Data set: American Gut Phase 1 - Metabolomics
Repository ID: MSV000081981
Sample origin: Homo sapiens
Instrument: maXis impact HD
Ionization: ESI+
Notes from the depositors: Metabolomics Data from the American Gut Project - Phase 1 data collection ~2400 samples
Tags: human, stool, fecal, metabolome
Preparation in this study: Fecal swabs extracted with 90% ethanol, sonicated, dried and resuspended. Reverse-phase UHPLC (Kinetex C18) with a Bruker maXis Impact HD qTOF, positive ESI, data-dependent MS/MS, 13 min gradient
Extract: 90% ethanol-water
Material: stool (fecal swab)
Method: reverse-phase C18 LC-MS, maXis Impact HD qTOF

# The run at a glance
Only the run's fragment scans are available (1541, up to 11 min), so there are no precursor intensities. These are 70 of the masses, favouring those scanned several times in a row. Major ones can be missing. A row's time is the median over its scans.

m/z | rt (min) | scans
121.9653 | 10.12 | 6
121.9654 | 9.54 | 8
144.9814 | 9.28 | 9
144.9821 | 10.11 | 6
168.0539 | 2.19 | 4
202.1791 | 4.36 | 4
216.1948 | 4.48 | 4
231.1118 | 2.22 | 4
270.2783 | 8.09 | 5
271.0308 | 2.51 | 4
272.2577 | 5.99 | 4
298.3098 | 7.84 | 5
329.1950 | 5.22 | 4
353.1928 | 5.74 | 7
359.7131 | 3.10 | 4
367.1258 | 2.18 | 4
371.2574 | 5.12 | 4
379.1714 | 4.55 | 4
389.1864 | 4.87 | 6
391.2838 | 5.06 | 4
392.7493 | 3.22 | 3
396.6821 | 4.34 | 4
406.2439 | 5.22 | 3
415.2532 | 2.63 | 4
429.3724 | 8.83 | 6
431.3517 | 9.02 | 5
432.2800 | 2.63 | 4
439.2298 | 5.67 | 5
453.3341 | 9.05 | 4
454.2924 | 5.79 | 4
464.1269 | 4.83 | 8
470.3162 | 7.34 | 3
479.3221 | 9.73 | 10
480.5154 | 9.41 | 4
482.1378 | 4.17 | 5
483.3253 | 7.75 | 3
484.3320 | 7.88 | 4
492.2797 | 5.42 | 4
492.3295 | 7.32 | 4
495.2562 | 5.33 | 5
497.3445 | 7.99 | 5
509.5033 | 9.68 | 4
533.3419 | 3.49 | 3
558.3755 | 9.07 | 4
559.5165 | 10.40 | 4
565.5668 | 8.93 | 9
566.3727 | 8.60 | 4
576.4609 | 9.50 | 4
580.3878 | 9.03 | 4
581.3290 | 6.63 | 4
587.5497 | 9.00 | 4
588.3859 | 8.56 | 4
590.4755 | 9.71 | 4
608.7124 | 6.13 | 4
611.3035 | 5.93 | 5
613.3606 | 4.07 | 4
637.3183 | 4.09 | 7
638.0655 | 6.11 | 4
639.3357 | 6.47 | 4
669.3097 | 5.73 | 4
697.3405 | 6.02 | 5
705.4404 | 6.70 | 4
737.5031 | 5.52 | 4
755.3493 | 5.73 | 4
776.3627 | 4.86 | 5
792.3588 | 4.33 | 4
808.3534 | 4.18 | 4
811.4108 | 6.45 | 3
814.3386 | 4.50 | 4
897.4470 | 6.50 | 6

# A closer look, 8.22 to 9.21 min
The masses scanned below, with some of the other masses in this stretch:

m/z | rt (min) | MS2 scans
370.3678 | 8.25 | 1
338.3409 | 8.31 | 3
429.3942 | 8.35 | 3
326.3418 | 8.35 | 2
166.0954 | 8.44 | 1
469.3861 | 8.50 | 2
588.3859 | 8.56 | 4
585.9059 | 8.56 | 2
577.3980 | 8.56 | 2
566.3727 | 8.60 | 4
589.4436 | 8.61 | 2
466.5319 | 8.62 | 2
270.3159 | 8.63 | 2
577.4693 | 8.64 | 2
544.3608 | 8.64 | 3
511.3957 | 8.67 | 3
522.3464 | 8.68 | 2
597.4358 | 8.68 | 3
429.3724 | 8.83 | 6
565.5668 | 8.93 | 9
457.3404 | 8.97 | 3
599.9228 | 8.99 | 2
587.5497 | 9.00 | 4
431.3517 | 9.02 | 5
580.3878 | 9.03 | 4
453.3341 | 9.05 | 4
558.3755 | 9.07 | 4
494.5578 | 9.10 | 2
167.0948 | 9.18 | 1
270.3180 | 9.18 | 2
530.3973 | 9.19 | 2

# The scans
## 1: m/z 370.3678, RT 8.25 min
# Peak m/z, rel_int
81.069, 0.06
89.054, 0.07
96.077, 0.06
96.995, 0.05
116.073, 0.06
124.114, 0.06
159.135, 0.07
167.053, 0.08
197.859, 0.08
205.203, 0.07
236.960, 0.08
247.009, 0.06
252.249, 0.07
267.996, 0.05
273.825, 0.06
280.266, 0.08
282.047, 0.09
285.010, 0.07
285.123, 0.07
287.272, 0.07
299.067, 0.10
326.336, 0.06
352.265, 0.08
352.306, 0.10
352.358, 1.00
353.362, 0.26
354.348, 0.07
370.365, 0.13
The ion is C23H48NO2+.
Peaks: 370.365: precursor; 352.358: C23H46NO+ loss of H2O; 81.069: C6H9+

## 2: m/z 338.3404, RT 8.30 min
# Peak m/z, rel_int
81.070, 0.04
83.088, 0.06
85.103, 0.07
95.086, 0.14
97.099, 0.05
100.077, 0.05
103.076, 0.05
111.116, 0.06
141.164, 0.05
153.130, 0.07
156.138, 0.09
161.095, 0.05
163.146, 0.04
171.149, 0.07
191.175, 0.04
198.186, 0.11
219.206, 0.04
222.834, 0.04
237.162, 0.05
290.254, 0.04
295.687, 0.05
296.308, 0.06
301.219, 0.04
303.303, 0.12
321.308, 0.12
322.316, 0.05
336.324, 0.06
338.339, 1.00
Probably FA 22:1 amide, C22H43NO, as [M+H]+.

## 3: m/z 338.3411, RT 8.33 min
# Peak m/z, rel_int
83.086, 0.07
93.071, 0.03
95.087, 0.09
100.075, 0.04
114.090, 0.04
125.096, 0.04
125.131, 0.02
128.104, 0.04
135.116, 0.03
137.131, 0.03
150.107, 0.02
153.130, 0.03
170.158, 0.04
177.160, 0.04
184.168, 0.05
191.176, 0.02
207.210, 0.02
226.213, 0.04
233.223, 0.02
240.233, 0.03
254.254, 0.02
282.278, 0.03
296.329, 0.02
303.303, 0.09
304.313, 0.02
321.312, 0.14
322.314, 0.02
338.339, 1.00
Tentatively the lipid FA 22:1 amide (C22H43NO, [M+H]+).

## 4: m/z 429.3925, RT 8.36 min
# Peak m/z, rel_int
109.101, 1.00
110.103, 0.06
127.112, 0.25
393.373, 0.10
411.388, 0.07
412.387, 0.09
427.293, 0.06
The ion is C26H53O4+. A better scan would help confirm this.
Peaks: 393.373: C26H49O2+ loss of 2 H2O; 127.112: C8H15O+; 109.101: C8H13+

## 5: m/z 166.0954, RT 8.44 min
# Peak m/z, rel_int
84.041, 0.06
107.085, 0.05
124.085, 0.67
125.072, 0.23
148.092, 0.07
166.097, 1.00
Neutral losses: C2H2O to 124.085. No confident formula. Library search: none.

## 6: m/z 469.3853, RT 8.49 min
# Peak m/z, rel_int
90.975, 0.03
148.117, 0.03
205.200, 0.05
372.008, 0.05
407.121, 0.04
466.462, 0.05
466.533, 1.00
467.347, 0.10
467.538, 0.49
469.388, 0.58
Best ion formula, uncertain: C26H54NaO5+. Another ion of the same compound would help confirm this. Much of the strong signal is not assigned to this ion.

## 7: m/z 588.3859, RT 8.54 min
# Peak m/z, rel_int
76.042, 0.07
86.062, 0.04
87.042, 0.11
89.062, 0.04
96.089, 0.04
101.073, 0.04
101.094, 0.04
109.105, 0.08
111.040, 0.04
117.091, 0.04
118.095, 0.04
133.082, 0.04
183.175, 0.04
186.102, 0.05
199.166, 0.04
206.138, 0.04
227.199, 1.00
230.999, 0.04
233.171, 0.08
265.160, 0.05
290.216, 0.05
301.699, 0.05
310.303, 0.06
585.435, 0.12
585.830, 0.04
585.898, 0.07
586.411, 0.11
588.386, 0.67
Best ion formula, uncertain: C34H54NO7+. A better scan would help confirm this.
Structure candidates for C34H50O7 [M+NH4]+, most likely first: carbenoxolone, CC1(C(=O)O)CCC2(C)CCC3(C)C(=CC(=O)C4C5(C)CCC(OC(=O)CCC(=O)O)C(C)(C)C5CCC43C)C2C1: 22%; not listed: 78%
Peaks: 588.386: precursor; 265.160: C19H21O+; 227.199: C14H27O2+; 183.175: C12H23O+

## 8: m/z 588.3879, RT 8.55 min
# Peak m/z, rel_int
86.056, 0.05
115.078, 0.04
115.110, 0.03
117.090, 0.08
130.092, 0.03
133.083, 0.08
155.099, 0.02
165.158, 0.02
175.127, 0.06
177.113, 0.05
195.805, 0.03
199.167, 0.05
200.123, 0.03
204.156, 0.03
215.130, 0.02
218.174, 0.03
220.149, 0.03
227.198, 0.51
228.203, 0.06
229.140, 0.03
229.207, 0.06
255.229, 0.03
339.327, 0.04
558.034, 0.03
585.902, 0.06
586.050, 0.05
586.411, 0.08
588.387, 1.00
Best ion formula, uncertain: C34H54NO7+. A better scan would help confirm this.

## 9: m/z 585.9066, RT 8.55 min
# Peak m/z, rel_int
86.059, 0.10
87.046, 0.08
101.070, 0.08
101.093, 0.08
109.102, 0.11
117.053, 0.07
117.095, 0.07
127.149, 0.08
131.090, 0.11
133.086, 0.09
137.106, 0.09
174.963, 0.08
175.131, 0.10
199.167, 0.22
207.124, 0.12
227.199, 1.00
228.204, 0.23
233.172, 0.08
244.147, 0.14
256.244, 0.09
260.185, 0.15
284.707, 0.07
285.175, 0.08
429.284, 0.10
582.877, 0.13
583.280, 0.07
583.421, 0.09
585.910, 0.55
By mass alone: 133.086 C6H13O3+, 109.102 C8H13+. No confident formula. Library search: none.

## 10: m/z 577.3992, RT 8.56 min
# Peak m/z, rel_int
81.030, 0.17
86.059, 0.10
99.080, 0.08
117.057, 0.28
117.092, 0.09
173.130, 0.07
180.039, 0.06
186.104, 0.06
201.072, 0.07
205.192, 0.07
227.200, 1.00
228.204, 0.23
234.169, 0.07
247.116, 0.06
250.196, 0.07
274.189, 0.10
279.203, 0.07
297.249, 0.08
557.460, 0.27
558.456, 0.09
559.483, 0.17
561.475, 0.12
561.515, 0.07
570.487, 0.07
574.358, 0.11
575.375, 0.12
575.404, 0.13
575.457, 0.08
By mass alone: 117.092 C6H13O2+, 86.059 C4H8NO+. No confident formula. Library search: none.

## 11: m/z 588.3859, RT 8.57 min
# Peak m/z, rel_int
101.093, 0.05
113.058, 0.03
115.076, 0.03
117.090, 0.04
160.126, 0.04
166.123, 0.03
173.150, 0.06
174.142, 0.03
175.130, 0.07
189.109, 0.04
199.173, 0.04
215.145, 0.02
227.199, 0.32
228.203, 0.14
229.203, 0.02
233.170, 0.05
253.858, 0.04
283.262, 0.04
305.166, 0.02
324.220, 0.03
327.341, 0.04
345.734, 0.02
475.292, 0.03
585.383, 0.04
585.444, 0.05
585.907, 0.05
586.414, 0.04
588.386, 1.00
Best ion formula, uncertain: C34H54NO7+. A better scan would help confirm this.

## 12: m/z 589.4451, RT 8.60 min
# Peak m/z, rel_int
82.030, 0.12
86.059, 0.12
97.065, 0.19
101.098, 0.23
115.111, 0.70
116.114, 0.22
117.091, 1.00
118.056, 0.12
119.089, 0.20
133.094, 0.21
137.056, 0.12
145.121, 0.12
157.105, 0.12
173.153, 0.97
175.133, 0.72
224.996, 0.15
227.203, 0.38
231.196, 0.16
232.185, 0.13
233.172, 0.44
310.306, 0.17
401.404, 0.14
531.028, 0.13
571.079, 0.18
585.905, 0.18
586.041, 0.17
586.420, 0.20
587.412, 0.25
Best ion formula, uncertain: C36H61O6+.

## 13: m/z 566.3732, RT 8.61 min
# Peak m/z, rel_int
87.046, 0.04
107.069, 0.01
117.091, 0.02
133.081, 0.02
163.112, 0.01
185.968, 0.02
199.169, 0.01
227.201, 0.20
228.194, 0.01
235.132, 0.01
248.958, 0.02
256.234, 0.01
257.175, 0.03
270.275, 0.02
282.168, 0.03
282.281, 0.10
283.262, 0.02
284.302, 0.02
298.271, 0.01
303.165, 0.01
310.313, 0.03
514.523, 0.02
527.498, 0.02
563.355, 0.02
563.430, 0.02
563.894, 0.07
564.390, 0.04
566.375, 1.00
By mass alone: 163.112 C11H15O+, 117.091 C6H13O2+. No confident formula. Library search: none.

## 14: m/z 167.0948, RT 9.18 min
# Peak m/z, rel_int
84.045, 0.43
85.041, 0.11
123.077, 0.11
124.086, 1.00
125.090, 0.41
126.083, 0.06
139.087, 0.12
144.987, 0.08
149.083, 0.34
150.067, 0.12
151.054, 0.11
Neutral losses: H2O to 149.083. By mass alone: 84.045 C4H6NO+. Commonly read as 84.045 (glutamate or glutamine fragment), though other structures fit. No confident formula. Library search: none.

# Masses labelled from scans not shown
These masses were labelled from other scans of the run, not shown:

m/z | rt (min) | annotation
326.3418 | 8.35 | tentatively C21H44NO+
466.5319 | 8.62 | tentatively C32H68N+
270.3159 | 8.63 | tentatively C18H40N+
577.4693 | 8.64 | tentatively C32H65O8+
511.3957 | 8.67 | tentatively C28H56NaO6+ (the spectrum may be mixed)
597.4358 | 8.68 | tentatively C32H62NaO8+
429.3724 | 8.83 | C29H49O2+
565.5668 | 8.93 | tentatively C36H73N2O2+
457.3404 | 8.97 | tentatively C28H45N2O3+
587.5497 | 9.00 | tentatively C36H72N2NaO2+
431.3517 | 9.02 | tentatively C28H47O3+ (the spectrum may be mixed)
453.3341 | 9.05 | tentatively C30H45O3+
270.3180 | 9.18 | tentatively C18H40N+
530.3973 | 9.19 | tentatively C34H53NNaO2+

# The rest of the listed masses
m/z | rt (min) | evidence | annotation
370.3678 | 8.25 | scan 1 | C23H48NO2+
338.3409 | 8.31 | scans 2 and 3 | likely FA 22:1 amide, C22H43NO [M+H]+, usually a lab contaminant
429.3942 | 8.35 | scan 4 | probably C26H53O4+
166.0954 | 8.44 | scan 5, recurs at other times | unassigned (perhaps background, or a peak's tail)
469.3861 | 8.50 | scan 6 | tentatively C26H54NaO5+ (the spectrum may be mixed)
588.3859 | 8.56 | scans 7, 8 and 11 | tentatively C34H54NO7+
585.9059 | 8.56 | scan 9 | unassigned
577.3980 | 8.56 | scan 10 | unassigned
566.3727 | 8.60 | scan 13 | unassigned
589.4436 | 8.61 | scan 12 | tentatively C36H61O6+
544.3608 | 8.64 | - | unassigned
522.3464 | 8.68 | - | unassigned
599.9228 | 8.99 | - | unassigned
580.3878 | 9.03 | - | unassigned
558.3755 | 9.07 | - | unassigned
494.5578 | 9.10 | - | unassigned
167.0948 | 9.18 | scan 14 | unassigned